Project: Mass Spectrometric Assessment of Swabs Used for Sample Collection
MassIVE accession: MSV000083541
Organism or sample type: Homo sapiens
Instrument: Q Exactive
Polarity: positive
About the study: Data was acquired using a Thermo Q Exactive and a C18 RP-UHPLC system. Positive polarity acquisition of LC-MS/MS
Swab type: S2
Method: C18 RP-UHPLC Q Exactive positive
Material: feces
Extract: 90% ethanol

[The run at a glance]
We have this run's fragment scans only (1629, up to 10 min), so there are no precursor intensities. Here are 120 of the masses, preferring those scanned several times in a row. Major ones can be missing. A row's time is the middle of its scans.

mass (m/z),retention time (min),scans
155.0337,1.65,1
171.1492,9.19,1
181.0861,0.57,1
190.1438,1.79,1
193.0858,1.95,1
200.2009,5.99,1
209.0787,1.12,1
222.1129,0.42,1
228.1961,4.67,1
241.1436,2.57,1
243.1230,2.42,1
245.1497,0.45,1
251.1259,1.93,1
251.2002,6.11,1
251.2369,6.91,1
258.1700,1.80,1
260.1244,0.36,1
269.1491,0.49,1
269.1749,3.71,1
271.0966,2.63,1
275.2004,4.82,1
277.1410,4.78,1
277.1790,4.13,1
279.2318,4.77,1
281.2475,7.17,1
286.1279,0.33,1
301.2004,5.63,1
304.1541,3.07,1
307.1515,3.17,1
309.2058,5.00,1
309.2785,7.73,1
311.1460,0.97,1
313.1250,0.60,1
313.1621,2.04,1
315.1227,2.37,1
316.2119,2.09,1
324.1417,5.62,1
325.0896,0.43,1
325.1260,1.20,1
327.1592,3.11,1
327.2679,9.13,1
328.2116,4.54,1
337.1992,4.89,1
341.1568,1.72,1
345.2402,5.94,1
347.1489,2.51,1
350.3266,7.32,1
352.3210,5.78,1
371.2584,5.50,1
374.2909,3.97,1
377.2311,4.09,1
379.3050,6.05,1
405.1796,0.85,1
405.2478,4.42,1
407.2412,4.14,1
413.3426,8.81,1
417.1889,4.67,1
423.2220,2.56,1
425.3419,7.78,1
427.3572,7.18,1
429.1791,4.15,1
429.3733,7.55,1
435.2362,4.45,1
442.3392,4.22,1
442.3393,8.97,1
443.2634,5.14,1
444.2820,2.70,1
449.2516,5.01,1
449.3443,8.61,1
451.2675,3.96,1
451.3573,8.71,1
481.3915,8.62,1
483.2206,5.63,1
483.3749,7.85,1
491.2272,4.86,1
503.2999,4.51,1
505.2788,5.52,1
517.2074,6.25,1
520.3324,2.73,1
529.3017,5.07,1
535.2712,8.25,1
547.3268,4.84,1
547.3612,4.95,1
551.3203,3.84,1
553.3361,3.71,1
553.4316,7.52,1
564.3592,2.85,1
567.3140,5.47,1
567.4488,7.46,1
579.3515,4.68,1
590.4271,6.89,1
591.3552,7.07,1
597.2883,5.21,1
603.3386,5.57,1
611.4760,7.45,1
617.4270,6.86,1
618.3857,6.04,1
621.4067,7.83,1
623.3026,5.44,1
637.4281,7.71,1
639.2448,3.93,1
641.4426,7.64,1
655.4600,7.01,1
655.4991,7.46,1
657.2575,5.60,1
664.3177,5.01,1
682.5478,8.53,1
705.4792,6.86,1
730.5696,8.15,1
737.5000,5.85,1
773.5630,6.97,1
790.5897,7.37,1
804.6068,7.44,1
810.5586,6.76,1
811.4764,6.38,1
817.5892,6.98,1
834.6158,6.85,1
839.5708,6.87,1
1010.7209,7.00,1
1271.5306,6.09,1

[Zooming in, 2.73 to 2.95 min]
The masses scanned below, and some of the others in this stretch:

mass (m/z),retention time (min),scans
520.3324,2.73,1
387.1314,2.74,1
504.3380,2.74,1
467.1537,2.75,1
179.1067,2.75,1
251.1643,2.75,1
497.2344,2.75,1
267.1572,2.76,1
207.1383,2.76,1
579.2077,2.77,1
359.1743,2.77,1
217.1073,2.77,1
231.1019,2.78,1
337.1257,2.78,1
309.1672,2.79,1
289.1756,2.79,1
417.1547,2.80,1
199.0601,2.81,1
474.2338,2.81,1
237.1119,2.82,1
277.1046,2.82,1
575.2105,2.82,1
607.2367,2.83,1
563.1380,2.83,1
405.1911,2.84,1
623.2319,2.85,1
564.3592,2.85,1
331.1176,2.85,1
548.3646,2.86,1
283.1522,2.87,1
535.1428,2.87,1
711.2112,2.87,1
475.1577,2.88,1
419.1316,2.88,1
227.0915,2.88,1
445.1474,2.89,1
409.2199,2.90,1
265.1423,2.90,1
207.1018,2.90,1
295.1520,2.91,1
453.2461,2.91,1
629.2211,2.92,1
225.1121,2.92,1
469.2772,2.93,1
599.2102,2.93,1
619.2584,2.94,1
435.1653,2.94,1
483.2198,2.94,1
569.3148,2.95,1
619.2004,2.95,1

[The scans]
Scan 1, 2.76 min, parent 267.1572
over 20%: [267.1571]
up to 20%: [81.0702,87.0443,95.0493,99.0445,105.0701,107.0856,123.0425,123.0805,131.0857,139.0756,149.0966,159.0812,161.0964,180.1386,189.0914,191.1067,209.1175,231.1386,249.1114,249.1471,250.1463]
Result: Likely formula C13H24O4 ([M+Na]+, ion C13H24NaO4+). Another ion of the same compound would help confirm this. Confidence 0.80.
Peak assignments:
267.1571: precursor
249.1471: C13H22NaO3+ loss of H2O
161.0964: C11H13O+
149.0966: C10H13O+
139.0756: C8H11O2+
131.0857: C10H11+
123.0805: C8H11O+
123.0425: C5H8NaO2+
107.0856: C8H11+
105.0701: C8H9+
99.0445: C5H7O2+
95.0493: C6H7O+
87.0443: C4H7O2+
81.0702: C6H9+

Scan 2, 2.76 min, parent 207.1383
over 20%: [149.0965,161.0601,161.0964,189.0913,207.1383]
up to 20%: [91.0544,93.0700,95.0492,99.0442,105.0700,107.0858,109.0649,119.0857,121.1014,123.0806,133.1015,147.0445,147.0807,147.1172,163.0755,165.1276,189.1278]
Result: Composition C13H19O2+; not identified further. Confidence 1.00.
Peak assignments:
207.1383: precursor
189.1278: C13H17O+ loss of H2O
165.1276: C11H17O+ loss of C2H2O
163.0755: C10H11O2+ loss of C3H8
161.0964: C11H13O+ loss of C2H6O
149.0965: C10H13O+ loss of C3H6O
147.1172: C11H15+ loss of C2H4O2
147.0807: C10H11O+ loss of C3H8O
133.1015: C10H13+ loss of C3H6O2
123.0806: C8H11O+ loss of C5H8O
121.1014: C9H13+ loss of C4H6O2
119.0857: C9H11+ loss of C4H8O2
109.0649: C7H9O+ loss of C6H10O
107.0858: C8H11+
105.0700: C8H9+
99.0442: C5H7O2+
95.0492: C6H7O+
93.0700: C7H9+
91.0544: C7H7+
Ranked candidates for C13H18O2 [M+H]+:
3,5,5-trimethyl-4-[(E)-3-oxobut-1-enyl]cyclohex-3-en-1-one, CC(=O)C=CC1=C(C)CC(=O)CC1(C)C: 0.10
4-Oxo-b-ionone, CC(=O)C=CC1=C(C)C(=O)CCC1(C)C: 0.05
not listed: 0.85

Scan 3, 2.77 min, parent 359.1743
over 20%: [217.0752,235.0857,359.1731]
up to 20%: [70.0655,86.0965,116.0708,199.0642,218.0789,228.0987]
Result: Reads as metal adduct ion. Confidence 0.77.

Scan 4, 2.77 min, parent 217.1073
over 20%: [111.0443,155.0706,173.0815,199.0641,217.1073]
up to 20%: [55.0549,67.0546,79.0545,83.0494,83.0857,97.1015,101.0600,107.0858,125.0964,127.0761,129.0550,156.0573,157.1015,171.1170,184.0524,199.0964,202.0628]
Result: Likely formula C10H16O5 ([M+H]+, ion C10H17O5+). Confidence 0.75.
Peak assignments:
217.1073: precursor
199.0964: C10H15O4+ loss of H2O
173.0815: C8H13O4+ loss of C2H4O
155.0706: C8H11O3+ loss of C2H6O2
129.0550: C6H9O3+ loss of C4H8O2
127.0761: C7H11O2+ loss of C3H6O3
125.0964: C8H13O+ loss of C2H4O4
111.0443: C6H7O2+
107.0858: C8H11+
101.0600: C5H9O2+
97.1015: C7H13+
83.0857: C6H11+
83.0494: C5H7O+
79.0545: C6H7+
67.0546: C5H7+
55.0549: C4H7+
Ranked candidates for C10H16O5 [M+H]+:
Lactone G (AA-DEG), O=C1CCCCC(=O)OCCOCCO1: 0.22
not listed: 0.78

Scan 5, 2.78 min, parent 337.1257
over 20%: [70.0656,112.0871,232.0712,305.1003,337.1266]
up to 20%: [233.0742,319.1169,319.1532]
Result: Precursor loses CH4O to 305.1003. Ranked ion formulas (unconfirmed): C13H17N6O5+ 0.54. Top candidate: [M+H]+ of C13H16N6O5. Assuming C13H17N6O5+: assigned product ions: 305.1003 C12H13N6O4+, 232.0712 C11H10N3O3+, 112.0871 C5H10N3+, 70.0656 C4H8N+. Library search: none.

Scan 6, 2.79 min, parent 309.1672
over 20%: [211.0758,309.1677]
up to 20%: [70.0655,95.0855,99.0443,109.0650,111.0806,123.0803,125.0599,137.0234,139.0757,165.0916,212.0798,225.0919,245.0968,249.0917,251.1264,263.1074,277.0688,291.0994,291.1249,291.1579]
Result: Composition C15H26NaO5+; not identified further. A better scan would help confirm this.

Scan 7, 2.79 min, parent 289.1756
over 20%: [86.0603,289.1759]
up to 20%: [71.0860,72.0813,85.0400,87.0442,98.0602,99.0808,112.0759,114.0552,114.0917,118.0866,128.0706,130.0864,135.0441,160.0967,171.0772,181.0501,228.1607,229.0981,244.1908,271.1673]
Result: Composition C13H25N2O5+; not identified further. Confidence 0.93.
Peak assignments:
289.1759: precursor
228.1607: C12H22NO3+ loss of CH3NO2
171.0772: C7H11N2O3+
160.0967: C7H14NO3+
135.0441: C8H7O2+
130.0864: C6H12NO2+
128.0706: C6H10NO2+
118.0866: C5H12NO2+
114.0917: C6H12NO+
114.0552: C5H8NO2+
112.0759: C6H10NO+
99.0808: C6H11O+
98.0602: C5H8NO+
87.0442: C4H7O2+
86.0603: C4H8NO+
85.0400: C3H5N2O+
72.0813: C4H10N+
71.0860: C5H11+

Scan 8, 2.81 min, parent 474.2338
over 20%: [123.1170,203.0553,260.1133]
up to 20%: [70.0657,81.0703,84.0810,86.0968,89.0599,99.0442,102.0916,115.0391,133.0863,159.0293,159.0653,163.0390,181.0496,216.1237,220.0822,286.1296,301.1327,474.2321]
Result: Ion formula probably C22H36NO10+. Confidence 0.70.
Peak assignments:
474.2321: precursor
260.1133: C11H18NO6+
216.1237: C10H18NO4+
203.0553: C8H11O6+
123.1170: C9H15+
115.0391: C5H7O3+
102.0916: C5H12NO+
99.0442: C5H7O2+
86.0968: C5H12N+
84.0810: C5H10N+
81.0703: C6H9+

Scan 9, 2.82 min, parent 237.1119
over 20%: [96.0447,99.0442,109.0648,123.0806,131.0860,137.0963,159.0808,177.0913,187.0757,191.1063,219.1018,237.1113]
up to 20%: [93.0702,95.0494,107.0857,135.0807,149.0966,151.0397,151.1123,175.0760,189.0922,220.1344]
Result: Likely formula C13H16O4 ([M+H]+, ion C13H17O4+). Confidence 0.71.
Peak assignments:
237.1113: precursor
219.1018: C13H15O3+ loss of H2O
191.1063: C12H15O2+ loss of CH2O2
189.0922: C12H13O2+ loss of CH4O2
187.0757: C12H11O2+
177.0913: C11H13O2+ loss of C2H4O2
175.0760: C11H11O2+ loss of C2H6O2
159.0808: C11H11O+ loss of C2H6O3
151.1123: C10H15O+ loss of C3H2O3
151.0397: C8H7O3+ loss of C5H10O
149.0966: C10H13O+ loss of C3H4O3
137.0963: C9H13O+
135.0807: C9H11O+
131.0860: C10H11+
123.0806: C8H11O+
109.0648: C7H9O+
107.0857: C8H11+
99.0442: C5H7O2+
95.0494: C6H7O+
93.0702: C7H9+

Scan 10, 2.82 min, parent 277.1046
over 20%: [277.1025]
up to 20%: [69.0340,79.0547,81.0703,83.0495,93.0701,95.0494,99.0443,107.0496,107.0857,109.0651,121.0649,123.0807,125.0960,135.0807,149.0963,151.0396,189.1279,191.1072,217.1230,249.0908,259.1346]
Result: Small ions: 149.0963 C10H13O+, 135.0807 C9H11O+, 123.0807 C8H11O+, 121.0649 C8H9O+, 109.0651 C7H9O+, 107.0857 C8H11+, 107.0496 C7H7O+, 99.0443 C5H7O2+, 95.0494 C6H7O+, 93.0701 C7H9+, 83.0495 C5H7O+, 81.0703 C6H9+, 79.0547 C6H7+, 69.0340 C4H5O+. No confident formula. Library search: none.

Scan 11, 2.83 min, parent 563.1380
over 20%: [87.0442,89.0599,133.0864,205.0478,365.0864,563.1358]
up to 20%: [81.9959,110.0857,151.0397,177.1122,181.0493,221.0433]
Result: Likely formula C24H28O14 ([M+Na]+, ion C24H28NaO14+). Confidence 0.99.
Peak assignments:
563.1358: precursor
221.0433: C9H10NaO5+
205.0478: C9H10NaO4+
181.0493: C9H9O4+
177.1122: C8H17O4+
151.0397: C8H7O3+
133.0864: C6H13O3+
89.0599: C4H9O2+
87.0442: C4H7O2+
Ranked candidates for C24H28O14 [M+Na]+:
COc1cc(C(=O)OCC2OC(Oc3c(OC)cc(C(=O)O)cc3OC)C(O)C(O)C2O)cc(OC)c1O: 0.43
COc1cc(C(=O)OCC2OC(OC(=O)c3cc(OC)c(O)c(OC)c3)C(O)C(O)C2O)cc(OC)c1O: 0.28
not listed: 0.29

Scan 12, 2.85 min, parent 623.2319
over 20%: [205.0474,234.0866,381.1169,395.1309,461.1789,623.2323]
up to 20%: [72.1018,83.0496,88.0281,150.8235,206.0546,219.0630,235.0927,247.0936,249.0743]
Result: Likely formula C28H40O14 ([M+Na]+, ion C28H40NaO14+). Confidence 0.96.
Peak assignments:
623.2323: precursor
461.1789: C22H30NaO9+
395.1309: C17H24NaO9+
381.1169: C16H22NaO9+
249.0743: C11H14NaO5+
247.0936: C12H16NaO4+
234.0866: C11H15NaO4+•
219.0630: C10H12NaO4+
205.0474: C9H10NaO4+
Ranked candidates for C28H40O14 [M+Na]+:
COc1cc(CCCO)cc(OC)c1OC(CO)C(O)c1cc(OC)c(OC2OC(CO)C(O)C(O)C2O)c(OC)c1 (in silico): 0.16
not listed: 0.84

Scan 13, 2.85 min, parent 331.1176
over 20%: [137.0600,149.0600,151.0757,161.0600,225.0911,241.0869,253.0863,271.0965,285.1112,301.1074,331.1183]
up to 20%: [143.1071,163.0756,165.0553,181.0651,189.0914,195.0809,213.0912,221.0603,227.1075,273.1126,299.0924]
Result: Tentatively Ficusal, COc1cc(C2Oc3c(OC)cc(C=O)cc3C2CO)ccc1O or a related isomer (C18H18O6, [M+H]+). Confidence 0.50.
Peak assignments:
331.1183: precursor
301.1074: C17H17O5+ loss of CH2O
299.0924: C17H15O5+ loss of CH4O
273.1126: C16H17O4+ loss of C2H2O2
271.0965: C16H15O4+ loss of C2H4O2
253.0863: C16H13O3+ loss of C2H6O3
241.0869: C15H13O3+ loss of C3H6O3
227.1075: C15H15O2+
225.0911: C15H13O2+
221.0603: C15H9O2+
213.0912: C14H13O2+
195.0809: C14H11O+
189.0914: C12H13O2+
181.0651: C13H9O+
165.0553: C9H9O3+
163.0756: C10H11O2+
161.0600: C10H9O2+
151.0757: C9H11O2+
149.0600: C9H9O2+
137.0600: C8H9O2+
Ranked candidates for C18H18O6 [M+H]+:
Ficusal, COc1cc(C2Oc3c(OC)cc(C=O)cc3C2CO)ccc1O: 0.34
COc1cc(O)cc(C2Oc3c(OC)cc(C=O)cc3C2CO)c1: 0.10
not listed: 0.56

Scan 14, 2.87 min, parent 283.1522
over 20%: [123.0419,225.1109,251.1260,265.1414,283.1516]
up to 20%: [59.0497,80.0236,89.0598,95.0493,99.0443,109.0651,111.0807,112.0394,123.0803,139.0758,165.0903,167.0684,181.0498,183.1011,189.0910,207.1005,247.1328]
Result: Precursor loses H2O to 265.1414, CH4O to 251.1260. Small ions: 99.0443 C5H7O2+, 95.0493 C6H7O+, 89.0598 C4H9O2+, 59.0497 C3H7O+. No confident formula. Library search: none.

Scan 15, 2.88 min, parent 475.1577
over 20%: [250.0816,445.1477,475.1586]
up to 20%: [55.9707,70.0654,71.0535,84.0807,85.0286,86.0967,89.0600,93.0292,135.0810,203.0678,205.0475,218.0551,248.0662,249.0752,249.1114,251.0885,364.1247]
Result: Precursor loses CH2O to 445.1477. Small ions: 135.0810 C9H11O+, 89.0600 C4H9O2+, 86.0967 C5H12N+, 85.0286 C4H5O2+, 84.0807 C5H10N+, 70.0654 C4H8N+. No confident formula. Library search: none.

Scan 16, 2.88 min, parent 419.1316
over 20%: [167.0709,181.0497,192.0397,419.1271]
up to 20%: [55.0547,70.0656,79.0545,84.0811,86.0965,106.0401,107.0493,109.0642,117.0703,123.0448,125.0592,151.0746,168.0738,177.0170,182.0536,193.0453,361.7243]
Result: Small ions: 167.0709 C9H11O3+. No confident formula. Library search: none.

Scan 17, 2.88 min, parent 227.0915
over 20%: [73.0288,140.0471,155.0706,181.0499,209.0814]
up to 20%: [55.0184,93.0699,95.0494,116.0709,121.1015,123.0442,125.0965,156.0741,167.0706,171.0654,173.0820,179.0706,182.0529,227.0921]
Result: [M+H]+ of C11H14O5, probably COc1cc(C(=O)CCO)cc(OC)c1O. Confidence 0.73.
Peak assignments:
227.0921: precursor
209.0814: C11H13O4+ loss of H2O
181.0499: C9H9O4+ loss of C2H6O
167.0706: C9H11O3+ loss of C2H4O2
155.0706: C8H11O3+ loss of C3H4O2
140.0471: C7H8O3+•
123.0442: C7H7O2+
73.0288: C3H5O2+
55.0184: C3H3O+
Ranked candidates for C11H14O5 [M+H]+:
COc1cc(C(=O)CCO)cc(OC)c1O: 0.73
not listed: 0.27

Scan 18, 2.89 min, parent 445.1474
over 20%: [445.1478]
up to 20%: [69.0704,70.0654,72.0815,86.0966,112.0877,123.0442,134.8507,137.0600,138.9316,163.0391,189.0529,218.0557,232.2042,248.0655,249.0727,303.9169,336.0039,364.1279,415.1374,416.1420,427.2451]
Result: Likely formula C21H26O9 ([M+Na]+, ion C21H26NaO9+). Confidence 0.94.
Peak assignments:
445.1478: precursor
415.1374: C20H24NaO8+ loss of CH2O
249.0727: C11H14NaO5+
248.0655: C11H13NaO5+•
218.0557: C10H11NaO4+•
189.0529: C9H10NaO3+
163.0391: C9H7O3+
137.0600: C8H9O2+
123.0442: C7H7O2+
69.0704: C5H9+
Ranked candidates for C21H26O9 [M+Na]+:
COc1cc(C(O)C(CO)Oc2c(OC)cc(C(=O)CCO)cc2OC)ccc1O: 0.31
not listed: 0.69

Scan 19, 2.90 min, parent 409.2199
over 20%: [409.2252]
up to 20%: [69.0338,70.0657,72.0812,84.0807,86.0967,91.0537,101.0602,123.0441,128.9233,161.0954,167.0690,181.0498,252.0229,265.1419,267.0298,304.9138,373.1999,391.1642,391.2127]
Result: Small ions: 123.0441 C7H7O2+, 101.0602 C5H9O2+, 91.0537 C7H7+, 86.0967 C5H12N+, 84.0807 C5H10N+, 72.0812 C4H10N+, 70.0657 C4H8N+, 69.0338 C4H5O+. No confident formula. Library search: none.

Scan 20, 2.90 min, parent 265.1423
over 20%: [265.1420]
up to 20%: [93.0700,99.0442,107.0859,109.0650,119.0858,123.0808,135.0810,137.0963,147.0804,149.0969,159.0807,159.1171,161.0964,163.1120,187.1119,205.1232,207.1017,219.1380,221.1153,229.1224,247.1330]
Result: Precursor loses H2O to 247.1330, 2 H2O to 229.1224, CH2O2 to 219.1380. Small ions: 163.1120 C11H15O+, 159.1171 C12H15+, 149.0969 C10H13O+, 137.0963 C9H13O+, 135.0810 C9H11O+, 123.0808 C8H11O+, 119.0858 C9H11+, 109.0650 C7H9O+, 107.0859 C8H11+, 99.0442 C5H7O2+, 93.0700 C7H9+. No confident formula. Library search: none.

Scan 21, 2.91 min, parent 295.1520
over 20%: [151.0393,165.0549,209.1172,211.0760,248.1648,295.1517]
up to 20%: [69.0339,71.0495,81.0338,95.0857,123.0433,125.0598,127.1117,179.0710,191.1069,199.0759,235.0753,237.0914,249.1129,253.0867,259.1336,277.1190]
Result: Ion formula probably C14H24NaO5+. Another ion of the same compound would help confirm this. Confidence 0.87.
Peak assignments:
295.1517: precursor
209.1172: C12H17O3+
191.1069: C12H15O2+
151.0393: C8H7O3+
127.1117: C8H15O+
125.0598: C7H9O2+
123.0433: C7H7O2+
95.0857: C7H11+
81.0338: C5H5O+
71.0495: C4H7O+
69.0339: C4H5O+

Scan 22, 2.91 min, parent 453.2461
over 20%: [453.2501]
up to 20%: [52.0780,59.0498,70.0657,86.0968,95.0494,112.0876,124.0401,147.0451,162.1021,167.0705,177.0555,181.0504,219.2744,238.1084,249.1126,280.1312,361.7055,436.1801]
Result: Small ions: 124.0401 C6H6NO2+, 95.0494 C6H7O+, 86.0968 C5H12N+, 70.0657 C4H8N+, 59.0498 C3H7O+. No confident formula. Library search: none.

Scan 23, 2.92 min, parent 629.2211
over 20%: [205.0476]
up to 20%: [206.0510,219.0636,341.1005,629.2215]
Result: Likely formula C30H38O13 ([M+Na]+, ion C30H38NaO13+). Confidence 0.76.
Peak assignments:
629.2215: precursor
219.0636: C10H12NaO4+
205.0476: C9H10NaO4+

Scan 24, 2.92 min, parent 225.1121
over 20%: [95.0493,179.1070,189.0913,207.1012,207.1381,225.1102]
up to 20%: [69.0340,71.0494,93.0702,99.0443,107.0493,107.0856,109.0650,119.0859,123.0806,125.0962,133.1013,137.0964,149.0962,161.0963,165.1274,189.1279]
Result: Precursor loses H2O to 207.1012, 2 H2O to 189.0913, CH2O2 to 179.1070, CH2O2 + H2O to 161.0963. Small ions: 149.0962 C10H13O+, 137.0964 C9H13O+, 133.1013 C10H13+, 125.0962 C8H13O+, 123.0806 C8H11O+, 119.0859 C9H11+, 109.0650 C7H9O+, 107.0856 C8H11+, 107.0493 C7H7O+, 99.0443 C5H7O2+, 95.0493 C6H7O+, 93.0702 C7H9+, 71.0494 C4H7O+, 69.0340 C4H5O+. No confident formula. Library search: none.

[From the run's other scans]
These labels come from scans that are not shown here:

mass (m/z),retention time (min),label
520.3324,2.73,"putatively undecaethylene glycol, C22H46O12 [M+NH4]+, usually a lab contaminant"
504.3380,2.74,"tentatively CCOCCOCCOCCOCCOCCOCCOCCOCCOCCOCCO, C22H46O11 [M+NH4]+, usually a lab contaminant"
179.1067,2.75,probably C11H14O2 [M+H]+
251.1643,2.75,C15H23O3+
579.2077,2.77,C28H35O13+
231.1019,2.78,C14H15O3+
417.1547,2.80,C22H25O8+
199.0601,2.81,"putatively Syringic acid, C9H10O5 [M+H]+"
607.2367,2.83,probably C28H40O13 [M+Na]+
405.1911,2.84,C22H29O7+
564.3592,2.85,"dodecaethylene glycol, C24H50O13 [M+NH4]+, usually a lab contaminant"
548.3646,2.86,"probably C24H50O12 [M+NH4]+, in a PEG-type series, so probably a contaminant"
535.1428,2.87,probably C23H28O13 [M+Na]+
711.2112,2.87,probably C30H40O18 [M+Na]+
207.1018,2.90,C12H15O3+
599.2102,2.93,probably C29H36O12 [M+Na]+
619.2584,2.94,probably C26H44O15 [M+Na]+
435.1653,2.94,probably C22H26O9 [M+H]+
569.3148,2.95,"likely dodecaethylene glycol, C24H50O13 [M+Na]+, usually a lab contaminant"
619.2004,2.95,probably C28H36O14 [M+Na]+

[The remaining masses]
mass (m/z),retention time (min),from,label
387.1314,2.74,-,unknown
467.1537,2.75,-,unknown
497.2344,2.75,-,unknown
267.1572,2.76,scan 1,probably C13H24O4 [M+Na]+
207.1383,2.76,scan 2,C13H19O2+
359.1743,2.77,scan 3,probably a metal adduct ion
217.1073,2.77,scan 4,probably C10H16O5 [M+H]+
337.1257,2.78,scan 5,unknown
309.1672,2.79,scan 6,probably C15H26NaO5+
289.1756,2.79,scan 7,C13H25N2O5+
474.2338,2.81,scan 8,tentatively C22H36NO10+
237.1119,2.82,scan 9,probably C13H16O4 [M+H]+
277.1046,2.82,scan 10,unknown
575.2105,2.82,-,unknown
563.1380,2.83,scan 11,probably C24H28O14 [M+Na]+
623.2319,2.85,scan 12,probably C28H40O14 [M+Na]+
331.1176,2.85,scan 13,"tentatively Ficusal or an isomer, C18H18O6 [M+H]+"
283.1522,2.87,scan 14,unknown
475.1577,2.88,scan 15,unknown
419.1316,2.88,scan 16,unknown
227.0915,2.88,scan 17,"likely COc1cc(C(=O)CCO)cc(OC)c1O, C11H14O5 [M+H]+"
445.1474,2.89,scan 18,probably C21H26O9 [M+Na]+
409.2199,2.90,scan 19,unknown
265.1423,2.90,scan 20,unknown
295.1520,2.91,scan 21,tentatively C14H24NaO5+
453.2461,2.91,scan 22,unknown
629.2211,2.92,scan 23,probably C30H38O13 [M+Na]+
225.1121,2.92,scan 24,unknown
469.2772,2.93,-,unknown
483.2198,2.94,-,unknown